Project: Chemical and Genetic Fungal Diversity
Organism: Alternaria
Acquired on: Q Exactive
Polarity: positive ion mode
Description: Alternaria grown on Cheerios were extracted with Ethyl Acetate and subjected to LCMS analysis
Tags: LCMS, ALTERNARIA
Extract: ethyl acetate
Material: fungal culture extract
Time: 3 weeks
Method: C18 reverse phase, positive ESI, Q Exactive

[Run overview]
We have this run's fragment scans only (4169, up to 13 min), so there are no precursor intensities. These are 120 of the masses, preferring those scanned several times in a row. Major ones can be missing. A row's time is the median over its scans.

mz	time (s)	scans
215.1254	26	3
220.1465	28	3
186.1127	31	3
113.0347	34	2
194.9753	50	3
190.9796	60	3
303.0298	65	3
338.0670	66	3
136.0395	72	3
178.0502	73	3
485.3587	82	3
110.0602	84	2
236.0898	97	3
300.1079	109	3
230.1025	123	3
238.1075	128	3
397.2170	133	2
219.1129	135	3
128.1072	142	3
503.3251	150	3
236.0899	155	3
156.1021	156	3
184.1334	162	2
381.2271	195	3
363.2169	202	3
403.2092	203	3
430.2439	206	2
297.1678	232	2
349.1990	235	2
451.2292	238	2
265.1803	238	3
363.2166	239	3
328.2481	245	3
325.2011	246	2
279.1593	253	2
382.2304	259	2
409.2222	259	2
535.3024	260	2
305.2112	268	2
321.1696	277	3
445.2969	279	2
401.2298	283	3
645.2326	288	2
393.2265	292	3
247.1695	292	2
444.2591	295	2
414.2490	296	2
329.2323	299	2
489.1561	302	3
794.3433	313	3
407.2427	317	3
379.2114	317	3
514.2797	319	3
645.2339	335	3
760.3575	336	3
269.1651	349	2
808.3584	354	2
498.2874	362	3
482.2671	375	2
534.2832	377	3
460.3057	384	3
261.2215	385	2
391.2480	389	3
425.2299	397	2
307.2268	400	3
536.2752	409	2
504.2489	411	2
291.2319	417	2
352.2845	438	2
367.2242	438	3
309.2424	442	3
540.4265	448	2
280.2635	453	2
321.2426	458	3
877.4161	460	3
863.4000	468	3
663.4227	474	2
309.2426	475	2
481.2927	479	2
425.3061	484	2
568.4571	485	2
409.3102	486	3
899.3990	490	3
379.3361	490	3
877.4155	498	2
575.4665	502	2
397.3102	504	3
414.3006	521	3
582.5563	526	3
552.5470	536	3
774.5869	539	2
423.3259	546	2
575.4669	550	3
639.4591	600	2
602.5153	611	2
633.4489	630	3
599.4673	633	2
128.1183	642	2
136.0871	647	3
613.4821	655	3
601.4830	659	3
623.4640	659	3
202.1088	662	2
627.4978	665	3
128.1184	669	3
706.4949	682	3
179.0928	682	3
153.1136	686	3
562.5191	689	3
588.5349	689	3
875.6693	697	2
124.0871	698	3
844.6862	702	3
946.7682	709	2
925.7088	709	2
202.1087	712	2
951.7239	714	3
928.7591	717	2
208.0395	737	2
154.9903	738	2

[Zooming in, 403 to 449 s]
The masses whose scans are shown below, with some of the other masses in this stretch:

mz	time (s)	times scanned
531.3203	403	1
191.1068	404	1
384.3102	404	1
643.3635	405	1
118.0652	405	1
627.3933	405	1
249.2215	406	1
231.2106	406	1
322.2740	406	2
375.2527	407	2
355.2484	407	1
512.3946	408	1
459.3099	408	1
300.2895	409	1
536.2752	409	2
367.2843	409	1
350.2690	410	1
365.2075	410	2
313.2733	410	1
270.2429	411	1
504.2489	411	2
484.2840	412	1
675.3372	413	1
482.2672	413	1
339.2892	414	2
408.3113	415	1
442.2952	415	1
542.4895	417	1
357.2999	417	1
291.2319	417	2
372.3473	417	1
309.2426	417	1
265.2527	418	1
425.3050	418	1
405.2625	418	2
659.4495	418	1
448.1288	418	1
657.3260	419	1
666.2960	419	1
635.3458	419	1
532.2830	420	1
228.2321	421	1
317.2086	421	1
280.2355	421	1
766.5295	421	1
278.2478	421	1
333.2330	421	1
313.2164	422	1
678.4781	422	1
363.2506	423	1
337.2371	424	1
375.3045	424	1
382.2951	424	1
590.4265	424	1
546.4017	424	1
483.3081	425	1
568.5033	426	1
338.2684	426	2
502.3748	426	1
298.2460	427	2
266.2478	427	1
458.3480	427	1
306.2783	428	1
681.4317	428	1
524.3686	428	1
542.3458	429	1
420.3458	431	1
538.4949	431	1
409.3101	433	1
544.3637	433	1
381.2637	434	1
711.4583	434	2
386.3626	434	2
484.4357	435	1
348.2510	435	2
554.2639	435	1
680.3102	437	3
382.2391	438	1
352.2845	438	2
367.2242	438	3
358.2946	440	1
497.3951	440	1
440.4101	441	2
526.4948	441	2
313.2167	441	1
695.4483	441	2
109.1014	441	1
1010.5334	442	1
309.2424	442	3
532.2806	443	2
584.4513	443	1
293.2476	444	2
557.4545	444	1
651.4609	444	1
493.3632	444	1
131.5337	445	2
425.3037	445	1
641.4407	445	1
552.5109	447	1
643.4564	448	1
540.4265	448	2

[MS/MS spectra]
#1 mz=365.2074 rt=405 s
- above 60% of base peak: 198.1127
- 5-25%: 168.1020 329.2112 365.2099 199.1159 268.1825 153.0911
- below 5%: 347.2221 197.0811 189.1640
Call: Tentative composition C22H30NaO3+. This ion alone may not settle the call. Much of the strong signal is not assigned to this ion.

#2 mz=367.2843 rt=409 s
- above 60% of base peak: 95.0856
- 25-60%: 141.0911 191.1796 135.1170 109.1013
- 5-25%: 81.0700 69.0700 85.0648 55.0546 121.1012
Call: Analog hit: FA 18:1;O2 | [M+H-H2O]+ | delta +70.0419 | +C4H6O. Ion formula C22H39O4+. The formula is firmer than the structure.
Peaks:
141.0911: C8H13O2+
135.1170: C10H15+
109.1013: C8H13+
95.0856: C7H11+
85.0648: C5H9O+
81.0700: C6H9+
69.0700: C5H9+
55.0546: C4H7+

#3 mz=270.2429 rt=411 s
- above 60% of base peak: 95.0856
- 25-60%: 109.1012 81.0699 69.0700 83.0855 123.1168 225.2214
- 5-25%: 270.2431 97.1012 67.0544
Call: Likely formula C16H28O2 ([M+NH4]+, ion C16H32NO2+).
Peaks:
270.2431: precursor
225.2214: C15H29O+ (loss of CH3NO)
123.1168: C9H15+
109.1012: C8H13+
97.1012: C7H13+
95.0856: C7H11+
83.0855: C6H11+
81.0699: C6H9+
69.0700: C5H9+
67.0544: C5H7+

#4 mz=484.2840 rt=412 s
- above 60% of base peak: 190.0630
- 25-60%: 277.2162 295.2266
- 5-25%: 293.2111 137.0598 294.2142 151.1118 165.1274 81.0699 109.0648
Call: Formula candidates: C24H42N3O5S+ 0.49; C32H38NO3+ 0.32. Small ions: 165.1274 C11H17O+, 151.1118 C10H15O+, 109.0648 C7H9O+, 81.0699 C6H9+.

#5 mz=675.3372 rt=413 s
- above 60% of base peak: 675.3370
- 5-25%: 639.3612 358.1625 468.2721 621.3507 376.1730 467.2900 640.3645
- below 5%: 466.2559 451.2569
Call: Losses from the precursor: HCl to 639.3612.

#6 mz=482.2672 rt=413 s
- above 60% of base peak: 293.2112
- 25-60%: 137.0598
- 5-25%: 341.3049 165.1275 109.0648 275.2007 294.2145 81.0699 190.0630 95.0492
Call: Tentative composition C27H36N3O5+. This scan alone may not settle the call.
Peaks:
293.2112: C18H29O3+
275.2007: C18H27O2+
165.1275: C11H17O+
137.0598: C8H9O2+
109.0648: C7H9O+
95.0492: C6H7O+
81.0699: C6H9+

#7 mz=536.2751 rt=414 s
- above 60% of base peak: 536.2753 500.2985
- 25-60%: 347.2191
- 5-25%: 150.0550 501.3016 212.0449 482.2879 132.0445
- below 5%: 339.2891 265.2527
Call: Likely formula C27H44ClNO6 ([M+Na]+, ion C27H44ClNNaO6+).
Peaks:
536.2753: precursor
500.2985: C27H43NNaO6+ (loss of HCl)
347.2191: C19H32NaO4+
339.2891: C21H39O3+
265.2527: C18H33O+
212.0449: C8H12ClNNaO2+
150.0550: C8H8NO2+
132.0445: C8H6NO+

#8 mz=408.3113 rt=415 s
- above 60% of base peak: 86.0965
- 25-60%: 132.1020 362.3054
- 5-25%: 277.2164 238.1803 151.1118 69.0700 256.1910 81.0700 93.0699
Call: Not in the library, but it fragments like FA 16:2 amide of leucine offset by +42.0106 = +C2H2O. That gives C24H41NO4 ([M+H]+). The scaffold is a hypothesis.
Peaks:
362.3054: C23H40NO2+ (loss of CH2O2)
277.2164: C18H29O2+
151.1118: C10H15O+
132.1020: C6H14NO2+
93.0699: C7H9+
86.0965: C5H12N+
81.0700: C6H9+
69.0700: C5H9+

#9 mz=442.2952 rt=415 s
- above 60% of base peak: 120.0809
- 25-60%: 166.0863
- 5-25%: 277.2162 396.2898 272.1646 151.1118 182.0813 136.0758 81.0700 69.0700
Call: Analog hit: FA 18:3 amide of phenylalanine | [M+H]+ | delta +15.9949 | +O. So [M+H]+ of C27H39NO4. Probably an extra oxygen (hydroxylated or oxidized form); the site is not known. The formula is firmer than the structure.
Peaks:
396.2898: C26H38NO2+ (loss of CH2O2)
277.2162: C18H29O2+
182.0813: C9H12NO3+
166.0863: C9H12NO2+
151.1118: C10H15O+
136.0758: C8H10NO+
120.0809: C8H10N+
81.0700: C6H9+
69.0700: C5H9+

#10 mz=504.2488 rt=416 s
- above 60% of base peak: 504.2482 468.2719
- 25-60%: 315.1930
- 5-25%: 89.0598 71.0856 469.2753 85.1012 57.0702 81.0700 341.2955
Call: Losses from the precursor: HCl to 468.2719. Small ions: 89.0598 C4H9O2+, 85.1012 C6H13+, 81.0700 C6H9+, 71.0856 C5H11+, 57.0702 C4H9+. Possible markers: 89.0598 (polyethylene glycol unit).

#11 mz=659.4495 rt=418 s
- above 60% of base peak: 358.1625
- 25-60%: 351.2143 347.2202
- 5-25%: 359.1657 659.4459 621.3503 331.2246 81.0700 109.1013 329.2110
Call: Formula candidates: C37H64NaO8+ 0.38. Small ions: 109.1013 C8H13+, 81.0700 C6H9+.

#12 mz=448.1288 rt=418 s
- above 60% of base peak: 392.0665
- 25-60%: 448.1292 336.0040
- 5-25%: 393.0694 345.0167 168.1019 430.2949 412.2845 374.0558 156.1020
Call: Formula candidates: C18H28NO8P2+ 0.58. Under C18H28NO8P2+: fragments: 392.0665 C14H20NO8P2+, 374.0558 C14H18NO7P2+, 336.0040 C10H12NO8P2+, 168.1019 C9H14NO2+, 156.1020 C8H14NO2+. Losses from the precursor: C4H8 to 392.0665.

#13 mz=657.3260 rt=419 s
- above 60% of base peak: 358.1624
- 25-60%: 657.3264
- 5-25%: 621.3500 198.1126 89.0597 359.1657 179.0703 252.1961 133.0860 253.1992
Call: Losses from the precursor: HCl to 621.3500. Small ions: 133.0860 C6H13O3+, 89.0597 C4H9O2+.

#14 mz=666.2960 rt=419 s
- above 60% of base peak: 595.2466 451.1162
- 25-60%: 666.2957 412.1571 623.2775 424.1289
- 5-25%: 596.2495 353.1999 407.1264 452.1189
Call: No confident match or formula.

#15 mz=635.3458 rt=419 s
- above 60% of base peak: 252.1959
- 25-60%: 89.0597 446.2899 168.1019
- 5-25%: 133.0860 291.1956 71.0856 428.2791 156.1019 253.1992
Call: Small ions: 156.1019 C8H14NO2+, 133.0860 C6H13O3+, 89.0597 C4H9O2+, 71.0856 C5H11+. Possible markers: 133.0860 (polyethylene glycol unit), 89.0597 (polyethylene glycol unit).

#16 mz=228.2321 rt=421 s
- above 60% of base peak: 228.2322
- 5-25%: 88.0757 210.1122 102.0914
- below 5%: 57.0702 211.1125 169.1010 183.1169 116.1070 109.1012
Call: [M+H]+ of C14H29NO; a weak lead is Tetradecanamide, CCCCCCCCCCCCCC(N)=O or something close to it.

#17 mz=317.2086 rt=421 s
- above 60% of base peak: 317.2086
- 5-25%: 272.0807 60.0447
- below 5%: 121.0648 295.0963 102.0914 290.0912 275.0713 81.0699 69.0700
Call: Tentative composition C18H30NaO3+.

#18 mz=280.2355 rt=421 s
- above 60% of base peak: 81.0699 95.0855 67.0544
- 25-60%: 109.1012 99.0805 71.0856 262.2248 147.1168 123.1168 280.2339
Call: Composition C18H31O2+; not identified further. What was isolated is the M+1 isotope of that ion.

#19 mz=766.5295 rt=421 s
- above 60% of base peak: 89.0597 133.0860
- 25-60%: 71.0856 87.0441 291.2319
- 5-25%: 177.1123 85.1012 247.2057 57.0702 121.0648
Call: [M+NH4]+ of C39H72O13; a weak lead is CCCCCCCCCc1ccc(OCCOCCOCCOCCOCCOCCOCCOCCOCCOCCOCCOCCO)cc1 or something close to it.
Peaks:
291.2319: C19H31O2+
247.2057: C17H27O+
177.1123: C8H17O4+
133.0860: C6H13O3+
121.0648: C8H9O+
89.0597: C4H9O2+
87.0441: C4H7O2+
85.1012: C6H13+
71.0856: C5H11+
57.0702: C4H9+
Possible structures for C39H72O13 [M+NH4]+ (probability):
CCCCCCCCCc1ccc(OCCOCCOCCOCCOCCOCCOCCOCCOCCOCCOCCOCCO)cc1: 0.33
CCCCCCC(C)(C)c1ccc(OCCOCCOCCOCCOCCOCCOCCOCCOCCOCCOCCOCCO)cc1: 0.04
something else: 0.63

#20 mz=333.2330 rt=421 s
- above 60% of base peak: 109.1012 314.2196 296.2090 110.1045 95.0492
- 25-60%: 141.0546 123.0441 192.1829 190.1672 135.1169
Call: Small ions: 135.1169 C10H15+, 123.0441 C7H7O2+, 109.1012 C8H13+, 95.0492 C6H7O+.

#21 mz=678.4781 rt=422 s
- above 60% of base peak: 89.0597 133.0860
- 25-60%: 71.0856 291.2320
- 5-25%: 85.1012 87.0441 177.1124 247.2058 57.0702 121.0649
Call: [M+NH4]+ of C35H64O11; a weak lead is CCCCCCCCCc1ccc(OCCOCCOCCOCCOCCOCCOCCOCCOCCOCCO)cc1 or something close to it.
Peaks:
291.2320: C19H31O2+
247.2058: C17H27O+
177.1124: C8H17O4+
133.0860: C6H13O3+
121.0649: C8H9O+
89.0597: C4H9O2+
87.0441: C4H7O2+
85.1012: C6H13+
71.0856: C5H11+
57.0702: C4H9+
Possible structures for C35H64O11 [M+NH4]+ (probability):
CCCCCCCCCc1ccc(OCCOCCOCCOCCOCCOCCOCCOCCOCCOCCO)cc1: 0.17
CCCCCCC(C)(C)c1ccc(OCCOCCOCCOCCOCCOCCOCCOCCOCCOCCO)cc1: 0.14
CC(C)CC(C)CC(C)c1ccc(OCCOCCOCCOCCOCCOCCOCCOCCOCCOCCO)cc1: 0.06
something else: 0.63

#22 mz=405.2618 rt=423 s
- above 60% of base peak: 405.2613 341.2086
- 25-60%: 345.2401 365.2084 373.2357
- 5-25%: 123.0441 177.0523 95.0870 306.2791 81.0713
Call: Likely formula C22H38O5 ([M+Na]+, ion C22H38NaO5+). This scan alone may not settle the call.
Peaks:
405.2613: precursor
373.2357: C21H34NaO4+ (loss of CH4O)
345.2401: C20H34NaO3+ (loss of C2H4O2)
177.0523: C8H10NaO3+
123.0441: C7H7O2+
Possible structures for C22H38O5 [M+Na]+ (probability):
CCCCCC(C=CC1C(OC)CC(O)C1CC=CCCCC(=O)O)OC: 0.11
COC1(C=CCCCCCCO)CCCC1(CC=CCCCC(=O)O)OC: 0.06
COC1CCC(CC=CCCCC(=O)O)(OC)C1C=CCCCCCCO: 0.03
something else: 0.80

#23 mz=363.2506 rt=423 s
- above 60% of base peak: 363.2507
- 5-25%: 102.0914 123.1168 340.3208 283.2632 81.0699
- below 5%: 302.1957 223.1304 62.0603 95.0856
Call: Tentative composition C20H36NaO4+. This ion alone may not settle the call.

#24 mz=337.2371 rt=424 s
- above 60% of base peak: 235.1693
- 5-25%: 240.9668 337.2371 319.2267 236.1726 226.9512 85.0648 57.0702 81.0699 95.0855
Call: Likely formula C20H32O4 ([M+H]+, ion C20H33O4+).
Peaks:
337.2371: precursor
319.2267: C20H31O3+ (loss of H2O)
235.1693: C15H23O2+
95.0855: C7H11+
85.0648: C5H9O+
81.0699: C6H9+
57.0702: C4H9+
Possible structures for C20H32O4 [M+H]+ (probability):
CC(C)=C1CC2C(C)(CCC(OC(=O)CC(C)C)C2(C)O)CC1=O: 0.10
something else: 0.90

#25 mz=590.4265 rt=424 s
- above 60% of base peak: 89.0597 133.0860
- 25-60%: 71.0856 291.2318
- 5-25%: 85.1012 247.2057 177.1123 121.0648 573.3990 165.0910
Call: [M+NH4]+ of C31H56O9; a weak lead is CCCCCCCCCc1ccc(OCCOCCOCCOCCOCCOCCOCCOCCO)cc1 or something close to it.
Peaks:
573.3990: C31H57O9+ (loss of NH3)
291.2318: C19H31O2+
247.2057: C17H27O+
165.0910: C10H13O2+
121.0648: C8H9O+
85.1012: C6H13+
71.0856: C5H11+
Possible structures for C31H56O9 [M+NH4]+ (probability):
CCCCCCCCCc1ccc(OCCOCCOCCOCCOCCOCCOCCOCCO)cc1: 0.30
CCCCCCC(C)(C)c1ccc(OCCOCCOCCOCCOCCOCCOCCOCCO)cc1: 0.20
something else: 0.50

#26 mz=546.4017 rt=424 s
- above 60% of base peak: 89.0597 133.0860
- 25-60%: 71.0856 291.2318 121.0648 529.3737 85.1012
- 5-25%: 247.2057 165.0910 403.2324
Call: [M+NH4]+ of C29H52O8; a weak lead is CCCCCCCCCc1ccc(OCCOCCOCCOCCOCCOCCOCCO)cc1 or something close to it.
Peaks:
529.3737: C29H53O8+ (loss of NH3)
403.2324: C20H35O8+
291.2318: C19H31O2+
247.2057: C17H27O+
165.0910: C10H13O2+
121.0648: C8H9O+
85.1012: C6H13+
71.0856: C5H11+
Possible structures for C29H52O8 [M+NH4]+ (probability):
CCCCCCCCCc1ccc(OCCOCCOCCOCCOCCOCCOCCO)cc1: 0.22
CCCCCCC(C)(C)c1ccc(OCCOCCOCCOCCOCCOCCOCCO)cc1: 0.18
something else: 0.60

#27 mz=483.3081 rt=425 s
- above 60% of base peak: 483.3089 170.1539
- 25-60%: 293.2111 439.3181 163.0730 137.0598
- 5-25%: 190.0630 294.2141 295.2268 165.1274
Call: Likely formula C28H44O5 ([M+Na]+, ion C28H44NaO5+). This scan alone may not settle the call.
Peaks:
483.3089: precursor
439.3181: C27H44NaO3+ (loss of CO2)
295.2268: C18H31O3+
293.2111: C18H29O3+
190.0630: C11H10O3+•
165.1274: C11H17O+
163.0730: C8H12NaO2+
137.0598: C8H9O2+

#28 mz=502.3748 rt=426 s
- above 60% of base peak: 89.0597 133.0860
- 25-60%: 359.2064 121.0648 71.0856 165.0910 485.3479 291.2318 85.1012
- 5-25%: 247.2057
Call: Likely formula C27H48O7 ([M+NH4]+, ion C27H52NO7+).
Peaks:
485.3479: C27H49O7+ (loss of NH3)
359.2064: C18H31O7+
247.2057: C17H27O+
165.0910: C10H13O2+
121.0648: C8H9O+
85.1012: C6H13+
71.0856: C5H11+
Possible structures for C27H48O7 [M+NH4]+ (probability):
CCCCCCC(C)(C)c1ccc(OCCOCCOCCOCCOCCOCCO)cc1: 0.21
CCCCCCCCCc1ccc(OCCOCCOCCOCCOCCOCCO)cc1: 0.14
something else: 0.65

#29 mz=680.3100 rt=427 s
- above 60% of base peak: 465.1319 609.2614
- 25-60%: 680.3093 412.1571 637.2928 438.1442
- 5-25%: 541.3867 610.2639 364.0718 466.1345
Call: Unknown.

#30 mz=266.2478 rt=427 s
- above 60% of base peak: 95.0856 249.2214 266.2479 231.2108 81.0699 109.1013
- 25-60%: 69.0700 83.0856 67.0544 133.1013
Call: Composition C17H32NO+; not identified further.
Peaks:
266.2479: precursor
249.2214: C17H29O+ (loss of NH3)
231.2108: C17H27+ (loss of H2O + NH3)
133.1013: C10H13+
109.1013: C8H13+
95.0856: C7H11+
83.0856: C6H11+
81.0699: C6H9+
69.0700: C5H9+
67.0544: C5H7+

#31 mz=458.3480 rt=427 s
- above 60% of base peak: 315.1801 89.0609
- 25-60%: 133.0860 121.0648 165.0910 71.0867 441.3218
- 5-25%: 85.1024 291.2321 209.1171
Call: Likely formula C25H44O6 ([M+NH4]+, ion C25H48NO6+). Likely class: Benzene and substituted derivatives.
Peaks:
441.3218: C25H45O6+ (loss of NH3)
315.1801: C16H27O6+
209.1171: C12H17O3+
165.0910: C10H13O2+
121.0648: C8H9O+
Possible structures for C25H44O6 [M+NH4]+ (probability):
CCCCCCC(C)(C)c1ccc(OCCOCCOCCOCCOCCO)cc1: 0.28
CCCCCCCCCc1ccc(OCCOCCOCCOCCOCCO)cc1: 0.14
something else: 0.58

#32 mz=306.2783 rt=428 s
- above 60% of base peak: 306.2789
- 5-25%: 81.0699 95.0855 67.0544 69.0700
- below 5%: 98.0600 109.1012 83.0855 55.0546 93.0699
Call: Tentative composition C20H36NO+.
Peaks:
306.2789: precursor
109.1012: C8H13+
98.0600: C5H8NO+
95.0855: C7H11+
93.0699: C7H9+
83.0855: C6H11+
81.0699: C6H9+
69.0700: C5H9+
67.0544: C5H7+
55.0546: C4H7+

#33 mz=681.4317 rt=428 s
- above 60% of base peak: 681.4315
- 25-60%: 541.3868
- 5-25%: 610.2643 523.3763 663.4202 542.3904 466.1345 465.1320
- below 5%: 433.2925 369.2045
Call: Formula candidates: C36H61N2O10+ 0.88. If right, neutral C36H60N2O10, [M+H]+. Under C36H61N2O10+: fragments: 663.4202 C36H59N2O9+, 541.3868 C29H53N2O7+, 523.3763 C29H51N2O6+, 433.2925 C21H41N2O7+. Losses from the precursor: H2O to 663.4202.

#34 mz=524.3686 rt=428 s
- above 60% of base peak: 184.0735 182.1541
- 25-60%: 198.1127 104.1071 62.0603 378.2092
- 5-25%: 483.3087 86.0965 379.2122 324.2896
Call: Small ions: 104.1071 C5H14NO+, 86.0965 C5H12N+, 62.0603 C2H8NO+. Possible markers: 104.1071 (choline).

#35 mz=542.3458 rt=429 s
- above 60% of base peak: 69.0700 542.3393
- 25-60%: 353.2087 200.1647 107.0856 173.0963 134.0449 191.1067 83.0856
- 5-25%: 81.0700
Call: Formula candidates: C25H53NO9P+ 0.26. Small ions: 107.0856 C8H11+, 83.0856 C6H11+, 81.0700 C6H9+, 69.0700 C5H9+.

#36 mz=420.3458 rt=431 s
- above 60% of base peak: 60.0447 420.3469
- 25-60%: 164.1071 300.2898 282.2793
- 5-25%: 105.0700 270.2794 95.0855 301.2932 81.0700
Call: Tentative composition C26H46NO3+.
Peaks:
420.3469: precursor
300.2898: C18H38NO2+
282.2793: C18H36NO+
270.2794: C17H36NO+
164.1071: C10H14NO+
105.0700: C8H9+
95.0855: C7H11+
81.0700: C6H9+
60.0447: C2H6NO+

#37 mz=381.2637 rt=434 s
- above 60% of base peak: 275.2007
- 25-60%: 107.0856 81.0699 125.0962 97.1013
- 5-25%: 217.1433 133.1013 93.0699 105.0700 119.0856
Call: Composition C22H37O5+; not identified further.
Peaks:
275.2007: C18H27O2+
217.1433: C11H21O4+
133.1013: C10H13+
125.0962: C8H13O+
119.0856: C9H11+
107.0856: C8H11+
105.0700: C8H9+
97.1013: C7H13+
93.0699: C7H9+
81.0699: C6H9+

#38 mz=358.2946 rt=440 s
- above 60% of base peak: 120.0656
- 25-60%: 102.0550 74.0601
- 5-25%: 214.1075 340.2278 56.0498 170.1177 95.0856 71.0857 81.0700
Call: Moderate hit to Thr-C16:0, C(CCCC)CCCCCCCCCCC(=O)NC(C(=O)O)C(C)O; C20H39NO4 as [M+H]+. The formula is firmer than the structure. Alternative with the same formula: CCCCCCCCCCCCCCCC(=O)NC(CCO)C(=O)O.
Peaks:
120.0656: C4H10NO3+
102.0550: C4H8NO2+
95.0856: C7H11+
81.0700: C6H9+
74.0601: C3H8NO+
71.0857: C5H11+
56.0498: C3H6N+

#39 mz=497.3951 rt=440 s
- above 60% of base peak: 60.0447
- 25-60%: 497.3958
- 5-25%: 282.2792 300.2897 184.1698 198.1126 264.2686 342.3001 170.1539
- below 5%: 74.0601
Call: Best formula C28H52N2O5 as [M+H]+; not identified further.
Peaks:
497.3958: precursor
342.3001: C20H40NO3+
300.2897: C18H38NO2+
282.2792: C18H36NO+
264.2686: C18H34N+
198.1126: C10H16NO3+
184.1698: C11H22NO+
170.1539: C10H20NO+
74.0601: C3H8NO+
60.0447: C2H6NO+

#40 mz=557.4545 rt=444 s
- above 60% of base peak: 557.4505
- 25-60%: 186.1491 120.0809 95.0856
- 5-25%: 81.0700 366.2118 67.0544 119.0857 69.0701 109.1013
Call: Formula candidates: C31H61N2O6+ 0.28. Small ions: 120.0809 C8H10N+, 119.0857 C9H11+, 109.1013 C8H13+, 95.0856 C7H11+, 81.0700 C6H9+, 69.0701 C5H9+, 67.0544 C5H7+. Possible markers: 120.0809 (phenylalanine immonium).

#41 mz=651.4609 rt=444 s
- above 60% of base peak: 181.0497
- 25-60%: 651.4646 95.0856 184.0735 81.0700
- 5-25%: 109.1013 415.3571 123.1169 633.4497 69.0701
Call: Formula candidates: C41H63O6+ 0.73. Under C41H63O6+: fragments: 633.4497 C41H61O5+, 415.3571 C28H47O2+, 181.0497 C9H9O4+, 123.1169 C9H15+, 109.1013 C8H13+, 95.0856 C7H11+, 81.0700 C6H9+, 69.0701 C5H9+. Losses from the precursor: H2O to 633.4497.

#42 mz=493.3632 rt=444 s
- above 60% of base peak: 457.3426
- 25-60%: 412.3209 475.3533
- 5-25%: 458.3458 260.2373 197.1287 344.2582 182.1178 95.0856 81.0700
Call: Tentative composition C28H49N2O5+.
Peaks:
475.3533: C28H47N2O4+ (loss of H2O)
457.3426: C28H45N2O3+ (loss of 2 H2O)
412.3209: C27H42NO2+
344.2582: C22H34NO2+
260.2373: C18H30N+
197.1287: C10H17N2O2+
182.1178: C10H16NO2+
95.0856: C7H11+
81.0700: C6H9+

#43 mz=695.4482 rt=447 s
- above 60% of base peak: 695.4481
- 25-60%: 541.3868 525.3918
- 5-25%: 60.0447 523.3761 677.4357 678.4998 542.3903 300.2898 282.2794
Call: Formula candidates: C37H63N2O10+ 0.66. If right, neutral C37H62N2O10, [M+H]+. Under C37H63N2O10+: fragments: 677.4357 C37H61N2O9+, 541.3868 C29H53N2O7+, 525.3918 C29H53N2O6+, 523.3761 C29H51N2O6+, 300.2898 C18H38NO2+, 282.2794 C18H36NO+, 60.0447 C2H6NO+.

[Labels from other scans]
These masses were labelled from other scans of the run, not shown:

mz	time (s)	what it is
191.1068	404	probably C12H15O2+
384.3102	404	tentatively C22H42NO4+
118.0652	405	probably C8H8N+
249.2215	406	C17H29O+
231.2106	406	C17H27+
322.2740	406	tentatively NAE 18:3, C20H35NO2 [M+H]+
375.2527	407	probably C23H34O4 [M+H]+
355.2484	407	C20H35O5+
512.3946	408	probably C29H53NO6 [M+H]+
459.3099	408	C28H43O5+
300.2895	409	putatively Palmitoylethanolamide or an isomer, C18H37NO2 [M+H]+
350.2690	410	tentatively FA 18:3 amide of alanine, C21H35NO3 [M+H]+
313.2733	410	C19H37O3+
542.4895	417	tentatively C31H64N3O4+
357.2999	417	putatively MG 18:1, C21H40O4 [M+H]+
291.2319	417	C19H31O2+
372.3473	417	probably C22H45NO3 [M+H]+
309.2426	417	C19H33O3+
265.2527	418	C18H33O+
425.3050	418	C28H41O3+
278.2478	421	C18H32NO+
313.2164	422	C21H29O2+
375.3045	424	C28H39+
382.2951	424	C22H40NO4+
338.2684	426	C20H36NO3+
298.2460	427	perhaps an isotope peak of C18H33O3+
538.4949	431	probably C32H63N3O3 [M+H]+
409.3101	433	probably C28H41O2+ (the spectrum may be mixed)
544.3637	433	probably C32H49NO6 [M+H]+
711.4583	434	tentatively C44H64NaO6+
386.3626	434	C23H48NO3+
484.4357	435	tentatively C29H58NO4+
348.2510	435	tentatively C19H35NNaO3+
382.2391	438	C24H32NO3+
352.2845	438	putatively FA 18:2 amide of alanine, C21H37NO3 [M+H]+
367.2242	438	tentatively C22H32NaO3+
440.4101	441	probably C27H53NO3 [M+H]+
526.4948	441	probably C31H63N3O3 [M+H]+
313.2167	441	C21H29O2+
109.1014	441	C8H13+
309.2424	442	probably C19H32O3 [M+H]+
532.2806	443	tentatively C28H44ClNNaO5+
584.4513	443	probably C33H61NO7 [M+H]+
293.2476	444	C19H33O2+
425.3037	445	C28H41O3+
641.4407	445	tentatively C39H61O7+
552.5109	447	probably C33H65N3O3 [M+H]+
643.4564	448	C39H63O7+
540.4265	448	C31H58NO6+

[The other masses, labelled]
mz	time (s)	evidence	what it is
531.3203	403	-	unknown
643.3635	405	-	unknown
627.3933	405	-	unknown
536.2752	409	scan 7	probably C27H44ClNO6 [M+Na]+
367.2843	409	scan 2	C22H39O4+
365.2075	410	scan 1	tentatively C22H30NaO3+ (the spectrum may be mixed)
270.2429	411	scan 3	probably C16H28O2 [M+NH4]+
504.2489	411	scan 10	unknown
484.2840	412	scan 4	unknown
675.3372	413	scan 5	unknown
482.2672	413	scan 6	tentatively C27H36N3O5+
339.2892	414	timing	probably [M+H-H2O]+ of the molecule that gives 357.2999 (putatively MG 18:1)
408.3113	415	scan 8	probably C24H41NO4 [M+H]+
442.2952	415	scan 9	probably C27H39NO4 [M+H]+
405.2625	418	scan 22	probably C22H38O5 [M+Na]+
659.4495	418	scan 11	unknown
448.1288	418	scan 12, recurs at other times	unknown (perhaps background, or a peak's tail)
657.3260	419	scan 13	unknown
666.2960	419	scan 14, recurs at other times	unknown (perhaps background, or a peak's tail)
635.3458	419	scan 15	unknown
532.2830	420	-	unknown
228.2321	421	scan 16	tentatively Tetradecanamide or an isomer, C14H29NO [M+H]+, usually a lab contaminant
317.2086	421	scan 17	tentatively C18H30NaO3+
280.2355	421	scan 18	perhaps an isotope peak of C18H31O2+
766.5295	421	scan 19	tentatively CCCCCCCCCc1ccc(OCCOCCOCCOCCOCCOCCOCCOCCOCCOCCOCCOCCO)cc1 or an isomer, C39H72O13 [M+NH4]+, usually a lab contaminant
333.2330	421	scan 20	unknown
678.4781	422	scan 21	tentatively CCCCCCCCCc1ccc(OCCOCCOCCOCCOCCOCCOCCOCCOCCOCCO)cc1 or an isomer, C35H64O11 [M+NH4]+, usually a lab contaminant
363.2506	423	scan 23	tentatively C20H36NaO4+
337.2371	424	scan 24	probably C20H32O4 [M+H]+
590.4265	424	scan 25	tentatively CCCCCCCCCc1ccc(OCCOCCOCCOCCOCCOCCOCCOCCO)cc1 or an isomer, C31H56O9 [M+NH4]+, usually a lab contaminant
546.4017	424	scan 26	tentatively CCCCCCCCCc1ccc(OCCOCCOCCOCCOCCOCCOCCO)cc1 or an isomer, C29H52O8 [M+NH4]+, usually a lab contaminant
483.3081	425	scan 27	probably C28H44O5 [M+Na]+
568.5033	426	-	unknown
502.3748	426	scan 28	probably C27H48O7 [M+NH4]+
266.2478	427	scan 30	C17H32NO+
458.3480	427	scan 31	probably C25H44O6 [M+NH4]+
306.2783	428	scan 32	tentatively C20H36NO+
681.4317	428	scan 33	unknown
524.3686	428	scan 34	unknown
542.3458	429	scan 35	unknown
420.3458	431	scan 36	tentatively C26H46NO3+
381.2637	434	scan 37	C22H37O5+
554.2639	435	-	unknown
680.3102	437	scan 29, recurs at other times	unknown (perhaps background, or a peak's tail)
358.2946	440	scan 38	tentatively Thr-C16:0 or an isomer, C20H39NO4 [M+H]+
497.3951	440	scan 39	probably C28H52N2O5 [M+H]+
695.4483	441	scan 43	unknown
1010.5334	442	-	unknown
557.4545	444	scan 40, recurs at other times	unknown (perhaps background, or a peak's tail)
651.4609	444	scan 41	unknown
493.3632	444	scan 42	tentatively C28H49N2O5+
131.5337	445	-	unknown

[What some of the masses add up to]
- At 417 s, 2 masses probably come from one molecule, putatively MG 18:1 (C21H40O4): 357.2999 [M+H]+ and 339.2892 [M+H-H2O]+.